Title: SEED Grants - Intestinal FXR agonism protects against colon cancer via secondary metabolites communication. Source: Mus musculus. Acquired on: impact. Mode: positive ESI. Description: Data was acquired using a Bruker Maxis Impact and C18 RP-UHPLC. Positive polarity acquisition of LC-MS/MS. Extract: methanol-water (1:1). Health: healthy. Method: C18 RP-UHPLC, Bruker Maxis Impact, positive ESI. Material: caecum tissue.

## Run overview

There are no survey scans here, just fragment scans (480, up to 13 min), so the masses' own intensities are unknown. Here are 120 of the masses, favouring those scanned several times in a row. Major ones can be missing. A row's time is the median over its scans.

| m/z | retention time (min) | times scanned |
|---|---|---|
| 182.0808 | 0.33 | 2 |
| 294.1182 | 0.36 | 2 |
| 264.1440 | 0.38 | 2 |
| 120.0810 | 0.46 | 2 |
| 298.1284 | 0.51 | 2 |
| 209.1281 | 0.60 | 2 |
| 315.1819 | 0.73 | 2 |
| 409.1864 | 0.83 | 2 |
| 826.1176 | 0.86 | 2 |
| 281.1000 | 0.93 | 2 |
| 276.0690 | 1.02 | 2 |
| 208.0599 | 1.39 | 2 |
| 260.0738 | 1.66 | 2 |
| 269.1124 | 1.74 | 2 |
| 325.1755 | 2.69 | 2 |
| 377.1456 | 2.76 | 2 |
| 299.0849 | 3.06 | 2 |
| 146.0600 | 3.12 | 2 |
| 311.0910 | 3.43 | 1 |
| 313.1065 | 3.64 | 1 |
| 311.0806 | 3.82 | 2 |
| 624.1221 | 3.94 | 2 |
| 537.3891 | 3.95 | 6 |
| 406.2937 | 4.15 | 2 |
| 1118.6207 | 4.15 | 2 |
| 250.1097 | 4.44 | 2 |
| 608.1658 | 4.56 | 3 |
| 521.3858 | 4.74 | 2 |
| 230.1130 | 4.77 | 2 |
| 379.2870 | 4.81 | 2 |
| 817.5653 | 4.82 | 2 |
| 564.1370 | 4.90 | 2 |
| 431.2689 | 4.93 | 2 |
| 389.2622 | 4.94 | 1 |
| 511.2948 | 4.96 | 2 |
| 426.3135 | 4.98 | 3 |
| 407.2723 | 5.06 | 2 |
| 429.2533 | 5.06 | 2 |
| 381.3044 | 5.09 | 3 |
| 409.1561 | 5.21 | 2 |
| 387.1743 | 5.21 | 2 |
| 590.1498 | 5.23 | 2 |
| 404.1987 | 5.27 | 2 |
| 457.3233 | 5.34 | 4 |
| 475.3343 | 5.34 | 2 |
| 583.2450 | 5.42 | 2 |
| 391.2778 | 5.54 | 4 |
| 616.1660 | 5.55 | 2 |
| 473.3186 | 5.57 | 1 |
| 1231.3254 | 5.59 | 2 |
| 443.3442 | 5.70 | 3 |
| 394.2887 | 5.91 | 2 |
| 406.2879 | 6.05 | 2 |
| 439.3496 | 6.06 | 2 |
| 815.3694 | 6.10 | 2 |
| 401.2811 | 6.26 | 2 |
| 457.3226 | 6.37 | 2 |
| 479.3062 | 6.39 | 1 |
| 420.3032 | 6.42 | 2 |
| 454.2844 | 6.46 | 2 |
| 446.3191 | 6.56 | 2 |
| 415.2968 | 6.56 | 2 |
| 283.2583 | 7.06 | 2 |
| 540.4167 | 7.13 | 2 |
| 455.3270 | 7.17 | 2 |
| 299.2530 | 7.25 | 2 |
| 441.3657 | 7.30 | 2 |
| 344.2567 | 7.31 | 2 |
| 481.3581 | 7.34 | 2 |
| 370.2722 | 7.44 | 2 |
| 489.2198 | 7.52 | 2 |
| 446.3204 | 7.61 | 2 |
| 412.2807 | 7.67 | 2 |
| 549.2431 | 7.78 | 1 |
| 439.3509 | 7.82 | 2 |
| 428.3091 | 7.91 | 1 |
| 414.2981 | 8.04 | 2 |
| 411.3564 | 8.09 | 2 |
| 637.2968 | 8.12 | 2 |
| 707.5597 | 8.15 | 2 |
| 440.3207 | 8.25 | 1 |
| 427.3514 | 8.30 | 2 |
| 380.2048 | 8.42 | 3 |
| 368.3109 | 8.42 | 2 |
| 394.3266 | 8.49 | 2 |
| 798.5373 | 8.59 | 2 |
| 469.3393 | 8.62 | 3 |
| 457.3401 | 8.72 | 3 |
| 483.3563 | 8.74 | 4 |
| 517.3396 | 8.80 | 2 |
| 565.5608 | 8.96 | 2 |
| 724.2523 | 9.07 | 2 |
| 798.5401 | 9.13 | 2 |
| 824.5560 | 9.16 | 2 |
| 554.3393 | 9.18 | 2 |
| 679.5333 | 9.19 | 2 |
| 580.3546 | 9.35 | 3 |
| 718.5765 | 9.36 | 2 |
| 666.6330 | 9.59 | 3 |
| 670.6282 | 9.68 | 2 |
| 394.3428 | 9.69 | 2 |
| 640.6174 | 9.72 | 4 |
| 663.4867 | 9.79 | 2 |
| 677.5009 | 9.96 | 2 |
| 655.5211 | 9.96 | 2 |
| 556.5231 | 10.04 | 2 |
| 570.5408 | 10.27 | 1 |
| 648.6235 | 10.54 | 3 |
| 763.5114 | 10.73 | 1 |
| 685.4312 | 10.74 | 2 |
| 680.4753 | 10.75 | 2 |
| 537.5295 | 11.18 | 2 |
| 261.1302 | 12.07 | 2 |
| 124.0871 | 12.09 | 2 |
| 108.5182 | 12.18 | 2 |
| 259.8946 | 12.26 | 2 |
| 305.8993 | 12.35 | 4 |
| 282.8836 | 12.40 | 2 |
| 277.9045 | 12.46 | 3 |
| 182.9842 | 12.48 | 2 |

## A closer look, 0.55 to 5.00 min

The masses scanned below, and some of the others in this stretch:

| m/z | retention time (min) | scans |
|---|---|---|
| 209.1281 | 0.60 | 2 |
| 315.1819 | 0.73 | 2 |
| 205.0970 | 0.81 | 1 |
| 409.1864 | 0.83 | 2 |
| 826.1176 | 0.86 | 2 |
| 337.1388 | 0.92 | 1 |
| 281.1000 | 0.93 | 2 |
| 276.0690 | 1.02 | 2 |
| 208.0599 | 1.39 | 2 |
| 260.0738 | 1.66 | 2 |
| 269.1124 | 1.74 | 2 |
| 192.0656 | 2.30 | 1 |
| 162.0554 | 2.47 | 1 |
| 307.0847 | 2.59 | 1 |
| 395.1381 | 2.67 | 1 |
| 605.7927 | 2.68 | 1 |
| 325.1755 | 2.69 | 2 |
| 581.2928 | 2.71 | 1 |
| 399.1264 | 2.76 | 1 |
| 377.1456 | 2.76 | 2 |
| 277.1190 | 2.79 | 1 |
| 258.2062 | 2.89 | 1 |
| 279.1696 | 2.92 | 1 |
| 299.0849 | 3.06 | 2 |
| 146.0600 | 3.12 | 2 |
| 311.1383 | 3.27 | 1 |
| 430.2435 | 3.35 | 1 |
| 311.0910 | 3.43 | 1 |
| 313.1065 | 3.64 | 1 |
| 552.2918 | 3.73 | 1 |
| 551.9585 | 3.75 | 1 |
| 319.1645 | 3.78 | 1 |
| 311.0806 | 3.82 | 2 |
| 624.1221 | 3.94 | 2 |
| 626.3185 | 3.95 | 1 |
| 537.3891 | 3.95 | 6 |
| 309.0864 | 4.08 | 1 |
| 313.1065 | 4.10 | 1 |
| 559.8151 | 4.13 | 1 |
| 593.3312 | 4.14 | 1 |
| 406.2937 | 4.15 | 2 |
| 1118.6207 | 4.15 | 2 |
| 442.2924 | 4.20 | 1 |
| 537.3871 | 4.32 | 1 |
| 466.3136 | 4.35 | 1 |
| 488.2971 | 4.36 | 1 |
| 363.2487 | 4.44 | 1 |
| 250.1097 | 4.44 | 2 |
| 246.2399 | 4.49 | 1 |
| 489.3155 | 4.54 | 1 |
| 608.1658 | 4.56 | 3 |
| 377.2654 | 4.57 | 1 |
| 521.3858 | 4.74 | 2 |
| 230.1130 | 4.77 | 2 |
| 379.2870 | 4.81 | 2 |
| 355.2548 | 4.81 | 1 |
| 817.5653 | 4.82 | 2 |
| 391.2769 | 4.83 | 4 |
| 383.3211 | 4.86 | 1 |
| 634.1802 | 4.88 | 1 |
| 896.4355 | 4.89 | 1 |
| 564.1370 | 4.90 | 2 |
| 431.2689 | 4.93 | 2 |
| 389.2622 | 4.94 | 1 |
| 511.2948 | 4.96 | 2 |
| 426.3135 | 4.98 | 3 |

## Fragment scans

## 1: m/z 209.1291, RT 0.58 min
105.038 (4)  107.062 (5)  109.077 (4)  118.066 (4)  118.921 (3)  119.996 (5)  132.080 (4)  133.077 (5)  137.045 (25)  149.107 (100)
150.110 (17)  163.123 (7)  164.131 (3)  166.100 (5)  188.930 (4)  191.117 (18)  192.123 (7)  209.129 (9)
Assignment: Tentative composition C11H17N2O2+. Confidence 0.76.
Peaks: 132.080 = C9H10N+ loss of C2H7NO2; 133.077 = C8H9N2+ loss of C3H8O2; 149.107 = C9H13N2+ loss of C2H4O2; 163.123 = C10H15N2+ loss of CH2O2; 191.117 = C11H15N2O+ loss of H2O; 209.129 = precursor

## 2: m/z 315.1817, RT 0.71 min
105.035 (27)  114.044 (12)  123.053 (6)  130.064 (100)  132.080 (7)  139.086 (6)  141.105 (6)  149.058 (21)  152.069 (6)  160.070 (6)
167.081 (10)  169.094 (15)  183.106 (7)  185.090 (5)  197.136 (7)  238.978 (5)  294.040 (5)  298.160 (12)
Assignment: C17H23N4O2+; most likely C17H22N4O2 as [M+H]+. No structure assigned. A better scan would help confirm this. Confidence 0.85.
Peaks: 130.064 = C9H8N+ loss of C8H15N3O2; 132.080 = C9H10N+ loss of C8H13N3O2; 139.086 = C7H11N2O+ loss of C10H12N2O; 149.058 = C7H7N3O+•; 167.081 = C8H11N2O2+ loss of C9H12N2

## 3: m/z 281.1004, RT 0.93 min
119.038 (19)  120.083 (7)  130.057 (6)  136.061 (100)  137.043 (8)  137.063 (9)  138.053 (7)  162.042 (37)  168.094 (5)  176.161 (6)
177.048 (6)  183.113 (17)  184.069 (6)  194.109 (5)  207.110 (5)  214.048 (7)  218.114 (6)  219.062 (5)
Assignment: C10H13N6O4+; most likely C10H12N6O4 as [M+H]+. No structure assigned. A better scan would help confirm this. Confidence 0.86.
Chance of each structure for C10H12N6O4 [M+H]+: 3-hydroxy-2-(7H-purin-6-ylcarbamoylamino)butanoic acid, CC(O)C(NC(=O)Nc1ncnc2nc[nH]c12)C(=O)O 19%; 5-(6-aminopurin-9-yl)-3,4-dihydroxyoxolane-2-carboxamide, NC(=O)C1OC(n2cnc3c(N)ncnc32)C(O)C1O 5%; not listed 76%
Peaks: 119.038 = C7H5NO+•; 162.042 = C6H4N5O+ loss of C4H9NO3; 183.113 = C7H13N5O+•; 219.062 = C8H7N6O2+ loss of C2H6O2

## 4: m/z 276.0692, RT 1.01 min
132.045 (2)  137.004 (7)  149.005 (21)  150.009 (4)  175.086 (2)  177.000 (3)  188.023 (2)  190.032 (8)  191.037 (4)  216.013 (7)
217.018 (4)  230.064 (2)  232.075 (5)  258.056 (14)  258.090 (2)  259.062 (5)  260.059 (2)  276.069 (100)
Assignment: C14H14NO3S+; most likely C14H13NO3S as [M+H]+. No structure assigned. Confidence 0.78.
Peaks: 132.045 = C8H6NO+ loss of C6H8O2S; 149.005 = C8H5OS+ loss of C6H9NO2; 177.000 = C9H5O2S+ loss of C5H9NO; 190.032 = C10H8NOS+ loss of C4H6O2; 216.013 = C11H6NO2S+ loss of C3H8O; 217.018 = C11H7NO2S+•; 230.064 = C13H12NOS+ loss of CH2O2; 276.069 = precursor

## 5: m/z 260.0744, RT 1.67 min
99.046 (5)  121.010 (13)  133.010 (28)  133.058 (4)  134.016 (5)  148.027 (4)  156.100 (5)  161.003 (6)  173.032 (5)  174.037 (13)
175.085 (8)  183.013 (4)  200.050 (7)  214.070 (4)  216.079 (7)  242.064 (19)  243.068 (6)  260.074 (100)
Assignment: Tentative composition C14H14NO2S+. Confidence 0.54.
Chance of each structure for C14H13NO2S [M+H]+: CC1(c2nc(-c3ccccc3)c(C(=O)O)s2)CC1 5%; CC1CC1c1nc(-c2ccccc2)c(C(=O)O)s1 5%; 3-(1,3-benzothiazol-2-yl)-4,5,5-trimethylfuran-2-one, CC1=C(c2nc3ccccc3s2)C(=O)OC1(C)C 4%; O=C(O)c1sc(CC2CC2)nc1-c1ccccc1 4%; not listed 82%
Peaks: 121.010 = C7H5S+ loss of C7H9NO2; 133.010 = C8H5S+ loss of C6H9NO2; 174.037 = C10H8NS+ loss of C4H6O2; 214.070 = C13H12NS+ loss of CH2O2; 242.064 = C14H12NOS+ loss of H2O; 260.074 = precursor

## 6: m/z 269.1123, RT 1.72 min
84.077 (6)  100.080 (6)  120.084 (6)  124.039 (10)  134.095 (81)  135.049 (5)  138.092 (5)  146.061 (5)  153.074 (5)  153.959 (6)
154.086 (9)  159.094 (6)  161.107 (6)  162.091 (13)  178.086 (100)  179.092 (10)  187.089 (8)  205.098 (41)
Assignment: C12H17N2O5+; most likely C12H16N2O5 as [M+H]+. No structure assigned. Confidence 0.89. Class: Carboxylic acids and derivatives.
Chance of each structure for C12H16N2O5 [M+H]+: NC(CCCCn1c(C=O)ccc1C(=O)O)C(=O)O (in silico) 19%; not listed 81%
Peaks: 124.039 = C6H6NO2+ loss of C6H11NO3; 134.095 = C9H12N+ loss of C3H5NO5; 138.092 = C8H12NO+ loss of C4H5NO4; 146.061 = C9H8NO+ loss of C3H9NO4; 153.074 = C5H13O5+ loss of C7H4N2; 154.086 = C8H12NO2+ loss of C4H5NO3; 161.107 = C10H13N2+ loss of C2H4O5; 162.091 = C10H12NO+ loss of C2H5NO4; 178.086 = C10H12NO2+ loss of C2H5NO3; 205.098 = C11H13N2O2+ loss of CH2O2 + H2O

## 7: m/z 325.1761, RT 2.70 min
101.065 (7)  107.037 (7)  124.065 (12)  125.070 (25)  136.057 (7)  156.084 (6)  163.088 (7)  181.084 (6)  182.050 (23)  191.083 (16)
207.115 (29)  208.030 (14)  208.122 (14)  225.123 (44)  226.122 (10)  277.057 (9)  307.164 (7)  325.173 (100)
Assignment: Tentative composition C16H25N2O5+. A better scan would help confirm this.

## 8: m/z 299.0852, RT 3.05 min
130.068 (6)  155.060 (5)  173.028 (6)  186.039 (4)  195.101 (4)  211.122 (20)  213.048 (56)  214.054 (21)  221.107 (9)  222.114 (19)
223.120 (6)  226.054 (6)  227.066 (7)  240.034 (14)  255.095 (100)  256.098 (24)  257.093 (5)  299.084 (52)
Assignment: Tentative composition C16H15N2O2S+. Confidence 0.72.
Peaks: 155.060 = C10H7N2+ loss of C6H8O2S; 211.122 = C14H15N2+ loss of C2O2S; 213.048 = C12H9N2S+ loss of C4H6O2; 221.107 = C15H13N2+ loss of CH2O2S; 222.114 = C15H14N2+•; 240.034 = C13H8N2OS+•; 255.095 = C15H15N2S+ loss of CO2; 299.084 = precursor

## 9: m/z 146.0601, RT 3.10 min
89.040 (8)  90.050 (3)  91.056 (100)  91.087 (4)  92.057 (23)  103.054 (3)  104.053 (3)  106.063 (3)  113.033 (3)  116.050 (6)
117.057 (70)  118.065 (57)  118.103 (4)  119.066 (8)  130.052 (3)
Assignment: Composition C9H8NO+; not identified further. Confidence 0.97. Class: Indoles and derivatives. A better scan would help confirm this.
Peaks: 89.040 = C7H5+ loss of C2H3NO; 116.050 = C8H6N+ loss of CH2O; 117.057 = C8H7N+•; 118.065 = C8H8N+ loss of CO

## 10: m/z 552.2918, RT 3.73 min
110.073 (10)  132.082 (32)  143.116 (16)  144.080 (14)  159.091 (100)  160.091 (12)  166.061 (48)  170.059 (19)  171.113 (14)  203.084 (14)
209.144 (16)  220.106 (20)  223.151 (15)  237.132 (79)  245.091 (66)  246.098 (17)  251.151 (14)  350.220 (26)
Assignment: By mass alone: 159.091 C10H11N2+, 132.082 C9H10N+. No confident formula. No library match.

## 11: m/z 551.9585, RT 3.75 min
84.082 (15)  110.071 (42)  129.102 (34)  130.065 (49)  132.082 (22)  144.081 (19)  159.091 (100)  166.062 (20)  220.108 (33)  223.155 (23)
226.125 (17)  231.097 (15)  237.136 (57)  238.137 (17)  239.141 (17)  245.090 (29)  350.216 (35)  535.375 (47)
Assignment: By mass alone: 159.091 C10H11N2+, 144.081 C10H10N+, 132.082 C9H10N+, 130.065 C9H8N+, 84.082 C5H10N+. No confident formula. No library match.

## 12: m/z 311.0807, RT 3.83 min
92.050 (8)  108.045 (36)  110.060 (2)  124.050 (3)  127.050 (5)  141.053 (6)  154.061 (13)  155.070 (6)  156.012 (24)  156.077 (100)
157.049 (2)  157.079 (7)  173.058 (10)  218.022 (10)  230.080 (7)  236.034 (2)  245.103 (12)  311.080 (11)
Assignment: [M+H]+ of C12H14N4O4S, probably Sulfadimethoxine, COc1cc(NS(=O)(=O)c2ccc(N)cc2)nc(OC)n1. Confidence 0.78.
Chance of each structure for C12H14N4O4S [M+H]+: Sulfadimethoxine, COc1cc(NS(=O)(=O)c2ccc(N)cc2)nc(OC)n1 78%; sulphamoprine, COc1cc(OC)nc(NS(=O)(=O)c2ccc(N)cc2)n1 9%; Sulfadoxine, COc1ncnc(NS(=O)(=O)c2ccc(N)cc2)c1OC 5%; not listed 8%
Peaks: 92.050 = C6H6N+ from *c1ccc(N)cc1; 108.045 = C6H6NO+; 127.050 = C5H7N2O2+ loss of C7H8N2O2S; 154.061 = C6H8N3O2+ from *Nc1cc(OC)nc(OC)n1; 155.070 = C8H11O3+ loss of C4H4N4OS; 156.012 = C6H6NO2S+ from *S(=O)(=O)c1ccc(N)cc1; 156.077 = C6H10N3O2+ from *Nc1cc(OC)nc(OC)n1; 173.058 = C9H7N3O+•; 218.022 = C6H8N3O4S+ from *S(=O)(=O)Nc1cc(OC)nc(OC)n1; 245.103 = C12H13N4O2+ loss of H2O2S; 311.080 = precursor

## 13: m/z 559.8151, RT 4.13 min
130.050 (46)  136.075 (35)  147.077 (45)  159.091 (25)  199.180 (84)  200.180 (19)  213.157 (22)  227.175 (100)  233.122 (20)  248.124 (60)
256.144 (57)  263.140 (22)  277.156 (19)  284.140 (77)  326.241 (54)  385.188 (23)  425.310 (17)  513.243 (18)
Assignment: By mass alone: 159.091 C10H11N2+, 130.050 C5H8NO3+. No confident formula. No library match.

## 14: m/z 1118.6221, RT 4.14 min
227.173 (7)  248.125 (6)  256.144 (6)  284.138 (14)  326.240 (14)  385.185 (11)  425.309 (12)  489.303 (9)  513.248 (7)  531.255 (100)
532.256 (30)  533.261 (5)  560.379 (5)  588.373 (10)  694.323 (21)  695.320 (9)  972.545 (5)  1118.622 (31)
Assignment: Tentative composition C56H84N11O13+. Some main peaks are unassigned, so the spectrum may be mixed.

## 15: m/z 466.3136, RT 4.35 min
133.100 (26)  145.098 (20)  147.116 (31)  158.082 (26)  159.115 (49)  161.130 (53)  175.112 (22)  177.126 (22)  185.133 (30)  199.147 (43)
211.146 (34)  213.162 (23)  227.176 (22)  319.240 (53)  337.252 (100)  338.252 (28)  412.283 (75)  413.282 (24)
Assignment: Composition C26H44NO6+; not identified further. A better scan would help confirm this. Confidence 0.97.
Peaks: 133.100 = C10H13+; 147.116 = C11H15+; 158.082 = C7H12NO3+; 175.112 = C12H15O+; 177.126 = C12H17O+; 185.133 = C14H17+; 199.147 = C15H19+; 319.240 = C24H31+; 337.252 = C24H33O+; 412.283 = C26H38NO3+ loss of 3 H2O

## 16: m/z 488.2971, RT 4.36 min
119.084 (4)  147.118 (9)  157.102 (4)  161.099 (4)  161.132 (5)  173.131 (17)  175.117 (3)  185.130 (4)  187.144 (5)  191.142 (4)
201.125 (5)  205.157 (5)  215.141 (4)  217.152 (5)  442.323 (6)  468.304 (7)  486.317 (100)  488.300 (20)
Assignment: Tentative composition C26H43NNaO6+. A better scan would help confirm this. Some main peaks are unassigned, so the spectrum may be mixed.

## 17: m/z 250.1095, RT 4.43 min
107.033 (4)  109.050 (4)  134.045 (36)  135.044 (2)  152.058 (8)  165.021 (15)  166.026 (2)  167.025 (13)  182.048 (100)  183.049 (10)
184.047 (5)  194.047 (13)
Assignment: Tentative composition C11H16N5S+. A better scan would help confirm this.

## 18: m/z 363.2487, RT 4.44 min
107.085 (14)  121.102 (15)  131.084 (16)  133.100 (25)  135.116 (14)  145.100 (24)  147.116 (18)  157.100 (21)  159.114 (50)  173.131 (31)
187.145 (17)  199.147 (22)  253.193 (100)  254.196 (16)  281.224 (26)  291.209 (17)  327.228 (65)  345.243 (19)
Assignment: Losses from the precursor: 2 H2O to 327.228. By mass alone: 147.116 C11H15+, 121.102 C9H13+, 107.085 C8H11+. No confident formula. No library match.

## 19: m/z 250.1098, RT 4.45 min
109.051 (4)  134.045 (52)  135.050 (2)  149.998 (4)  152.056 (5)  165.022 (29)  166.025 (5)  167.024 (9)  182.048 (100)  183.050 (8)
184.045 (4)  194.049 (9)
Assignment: Tentative composition C11H16N5S+. A better scan would help confirm this. Some main peaks are unassigned, so the spectrum may be mixed.

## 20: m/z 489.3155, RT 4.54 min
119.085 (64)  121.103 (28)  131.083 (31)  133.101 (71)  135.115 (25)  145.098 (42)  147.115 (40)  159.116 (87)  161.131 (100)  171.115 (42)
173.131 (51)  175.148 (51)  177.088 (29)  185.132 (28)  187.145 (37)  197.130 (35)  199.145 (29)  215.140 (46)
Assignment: By mass alone: 133.101 C10H13+. No confident formula. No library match.

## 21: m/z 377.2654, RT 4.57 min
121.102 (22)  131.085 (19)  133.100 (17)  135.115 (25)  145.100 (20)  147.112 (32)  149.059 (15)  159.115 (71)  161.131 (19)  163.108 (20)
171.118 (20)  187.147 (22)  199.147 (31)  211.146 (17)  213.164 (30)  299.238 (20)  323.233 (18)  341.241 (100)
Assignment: Tentative composition C23H37O4+.

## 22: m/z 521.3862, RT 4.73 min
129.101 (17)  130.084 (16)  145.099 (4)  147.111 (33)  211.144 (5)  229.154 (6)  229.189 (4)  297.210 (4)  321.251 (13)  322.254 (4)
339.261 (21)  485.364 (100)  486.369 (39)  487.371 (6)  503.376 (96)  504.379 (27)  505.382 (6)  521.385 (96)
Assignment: Losses from the precursor: H2O to 503.376, 2 H2O to 485.364. No confident formula. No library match.

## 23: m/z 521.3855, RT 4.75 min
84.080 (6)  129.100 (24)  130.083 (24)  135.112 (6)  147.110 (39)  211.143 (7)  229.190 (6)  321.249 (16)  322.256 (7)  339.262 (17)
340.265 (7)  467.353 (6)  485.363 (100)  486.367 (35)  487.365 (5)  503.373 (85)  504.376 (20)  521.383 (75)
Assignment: Losses from the precursor: H2O to 503.373, 2 H2O to 485.363. By mass alone: 135.112 C5H15N2O2+, 84.080 C5H10N+. No confident formula. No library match.

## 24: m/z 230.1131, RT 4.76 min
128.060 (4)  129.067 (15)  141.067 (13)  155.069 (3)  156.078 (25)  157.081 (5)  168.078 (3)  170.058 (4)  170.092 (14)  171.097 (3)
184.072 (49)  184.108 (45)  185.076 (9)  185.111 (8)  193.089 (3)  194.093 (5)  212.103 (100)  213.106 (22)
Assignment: Losses from the precursor: H2O to 212.103, CH2O2 to 184.108, C2H6O to 184.072, C2H4O2 to 170.092. No confident formula. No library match.

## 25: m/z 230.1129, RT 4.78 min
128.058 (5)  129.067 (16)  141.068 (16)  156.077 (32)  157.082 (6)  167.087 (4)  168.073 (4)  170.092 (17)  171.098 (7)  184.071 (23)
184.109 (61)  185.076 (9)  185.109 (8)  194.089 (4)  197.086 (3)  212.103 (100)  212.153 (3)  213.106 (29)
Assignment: Tentative composition C9H16N3O4+. Confidence 0.87.
Peaks: 156.077 = C6H10N3O2+ loss of C3H6O2; 170.092 = C7H12N3O2+ loss of C2H4O2; 184.071 = C7H10N3O3+ loss of C2H6O; 184.109 = C8H14N3O2+ loss of CH2O2; 212.103 = C9H14N3O3+ loss of H2O

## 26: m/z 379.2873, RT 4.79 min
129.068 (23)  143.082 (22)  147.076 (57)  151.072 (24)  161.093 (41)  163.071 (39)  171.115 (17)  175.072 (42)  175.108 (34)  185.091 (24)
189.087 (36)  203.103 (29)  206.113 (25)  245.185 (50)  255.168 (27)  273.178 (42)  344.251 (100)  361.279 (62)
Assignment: Losses from the precursor: H2O to 361.279, H2O + NH3 to 344.251. No confident formula. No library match.

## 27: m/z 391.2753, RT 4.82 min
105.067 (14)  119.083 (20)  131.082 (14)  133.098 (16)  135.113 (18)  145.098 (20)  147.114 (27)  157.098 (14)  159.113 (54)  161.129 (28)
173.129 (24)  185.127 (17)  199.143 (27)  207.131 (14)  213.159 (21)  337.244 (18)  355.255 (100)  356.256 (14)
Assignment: Losses from the precursor: 2 H2O to 355.255, 3 H2O to 337.244. No confident formula. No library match.

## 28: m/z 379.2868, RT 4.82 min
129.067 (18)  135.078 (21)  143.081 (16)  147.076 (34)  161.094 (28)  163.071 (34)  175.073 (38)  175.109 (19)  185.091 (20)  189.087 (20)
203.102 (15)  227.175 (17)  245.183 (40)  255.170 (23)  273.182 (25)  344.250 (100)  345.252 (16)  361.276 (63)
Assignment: Losses from the precursor: H2O to 361.276, H2O + NH3 to 344.250. By mass alone: 147.076 C5H11N2O3+, 143.081 C6H11N2O2+. No confident formula. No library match.

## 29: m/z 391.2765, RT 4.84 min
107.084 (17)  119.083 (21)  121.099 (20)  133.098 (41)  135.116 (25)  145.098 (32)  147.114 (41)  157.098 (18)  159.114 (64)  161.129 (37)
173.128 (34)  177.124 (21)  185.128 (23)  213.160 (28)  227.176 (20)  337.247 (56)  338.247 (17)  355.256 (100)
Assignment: Losses from the precursor: 2 H2O to 355.256, 3 H2O to 337.247. No confident formula. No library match.

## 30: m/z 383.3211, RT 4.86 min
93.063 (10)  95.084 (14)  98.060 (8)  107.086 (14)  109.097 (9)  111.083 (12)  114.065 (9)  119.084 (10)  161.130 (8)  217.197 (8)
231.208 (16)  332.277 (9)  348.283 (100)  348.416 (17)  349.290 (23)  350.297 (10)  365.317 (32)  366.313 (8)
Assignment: Losses from the precursor: H2O + NH3 to 348.283. By mass alone: 114.065 C4H8N3O+, 107.086 C8H11+. No confident formula. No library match.

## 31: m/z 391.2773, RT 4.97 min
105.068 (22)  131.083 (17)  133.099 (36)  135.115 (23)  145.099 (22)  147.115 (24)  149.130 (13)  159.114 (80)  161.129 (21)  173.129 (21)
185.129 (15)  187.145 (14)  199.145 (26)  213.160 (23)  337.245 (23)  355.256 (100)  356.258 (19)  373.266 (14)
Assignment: Losses from the precursor: H2O to 373.266, 2 H2O to 355.256, 3 H2O to 337.245. No confident formula. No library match.

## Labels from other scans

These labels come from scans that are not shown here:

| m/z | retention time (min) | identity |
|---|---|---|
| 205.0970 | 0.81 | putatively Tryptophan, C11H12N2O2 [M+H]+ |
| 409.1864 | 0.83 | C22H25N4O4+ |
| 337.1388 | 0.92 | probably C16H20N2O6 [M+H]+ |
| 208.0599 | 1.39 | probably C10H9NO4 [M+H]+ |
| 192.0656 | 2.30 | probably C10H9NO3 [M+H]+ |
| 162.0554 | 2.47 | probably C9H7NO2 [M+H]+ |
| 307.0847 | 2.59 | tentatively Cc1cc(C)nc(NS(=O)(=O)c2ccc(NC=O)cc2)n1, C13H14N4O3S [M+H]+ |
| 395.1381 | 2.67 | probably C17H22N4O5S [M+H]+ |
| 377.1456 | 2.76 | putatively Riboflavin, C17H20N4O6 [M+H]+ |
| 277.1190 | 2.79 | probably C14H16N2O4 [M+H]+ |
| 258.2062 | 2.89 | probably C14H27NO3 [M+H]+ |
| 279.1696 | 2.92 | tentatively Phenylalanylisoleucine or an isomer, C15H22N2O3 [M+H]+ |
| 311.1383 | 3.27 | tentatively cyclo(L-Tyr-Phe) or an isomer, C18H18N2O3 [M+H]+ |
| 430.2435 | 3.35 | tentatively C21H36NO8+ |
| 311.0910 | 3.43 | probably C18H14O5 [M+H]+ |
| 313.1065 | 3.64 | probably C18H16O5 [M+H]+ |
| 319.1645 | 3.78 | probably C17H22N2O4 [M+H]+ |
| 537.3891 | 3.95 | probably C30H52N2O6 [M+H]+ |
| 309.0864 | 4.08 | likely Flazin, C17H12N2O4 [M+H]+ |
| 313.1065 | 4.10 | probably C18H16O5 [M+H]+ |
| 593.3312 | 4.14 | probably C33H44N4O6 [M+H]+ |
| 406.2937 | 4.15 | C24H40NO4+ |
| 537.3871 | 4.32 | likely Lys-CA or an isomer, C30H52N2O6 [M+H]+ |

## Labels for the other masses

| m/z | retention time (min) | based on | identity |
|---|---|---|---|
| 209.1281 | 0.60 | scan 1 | tentatively C11H17N2O2+ |
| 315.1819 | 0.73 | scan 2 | probably C17H22N4O2 [M+H]+ |
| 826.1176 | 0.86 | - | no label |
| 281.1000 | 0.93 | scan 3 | probably C10H12N6O4 [M+H]+ |
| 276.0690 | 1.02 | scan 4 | probably C14H13NO3S [M+H]+ |
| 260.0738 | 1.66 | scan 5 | tentatively C14H14NO2S+ |
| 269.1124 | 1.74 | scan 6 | probably C12H16N2O5 [M+H]+ |
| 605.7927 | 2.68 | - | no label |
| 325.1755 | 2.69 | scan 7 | tentatively C16H25N2O5+ |
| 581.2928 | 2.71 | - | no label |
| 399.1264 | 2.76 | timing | probably [M+Na]+ of the molecule that gives 377.1456 (putatively Riboflavin) |
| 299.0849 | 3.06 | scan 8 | tentatively C16H15N2O2S+ |
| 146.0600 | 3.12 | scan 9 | probably C9H8NO+ |
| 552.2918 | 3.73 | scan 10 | no label |
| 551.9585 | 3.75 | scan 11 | no label |
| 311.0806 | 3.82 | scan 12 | likely Sulfadimethoxine, C12H14N4O4S [M+H]+, often an added standard |
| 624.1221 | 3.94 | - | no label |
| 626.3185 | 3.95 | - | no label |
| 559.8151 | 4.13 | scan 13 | no label |
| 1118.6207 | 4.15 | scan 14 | tentatively C56H84N11O13+ (the spectrum may be mixed) |
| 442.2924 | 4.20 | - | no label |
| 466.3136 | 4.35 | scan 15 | probably C26H44NO6+ |
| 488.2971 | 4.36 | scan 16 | tentatively C26H43NNaO6+ (the spectrum may be mixed) |
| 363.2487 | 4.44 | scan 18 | no label |
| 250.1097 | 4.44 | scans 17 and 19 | tentatively C11H16N5S+ |
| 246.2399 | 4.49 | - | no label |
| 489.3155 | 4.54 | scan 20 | no label |
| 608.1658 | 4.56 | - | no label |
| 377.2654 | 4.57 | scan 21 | tentatively C23H37O4+ |
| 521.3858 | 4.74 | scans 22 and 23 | no label |
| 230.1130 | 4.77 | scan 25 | tentatively C9H16N3O4+ |
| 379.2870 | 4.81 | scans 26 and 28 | no label |
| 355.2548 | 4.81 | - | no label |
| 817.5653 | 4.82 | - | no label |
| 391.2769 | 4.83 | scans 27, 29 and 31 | no label |
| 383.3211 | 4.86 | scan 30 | no label |
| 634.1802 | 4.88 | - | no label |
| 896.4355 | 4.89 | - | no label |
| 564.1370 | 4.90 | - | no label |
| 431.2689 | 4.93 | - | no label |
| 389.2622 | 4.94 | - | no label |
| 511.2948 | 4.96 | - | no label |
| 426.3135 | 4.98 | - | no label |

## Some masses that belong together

- At 2.76 min, 2 masses probably come from one molecule, putatively Riboflavin (C17H20N4O6): 377.1456 [M+H]+ and 399.1264 [M+Na]+.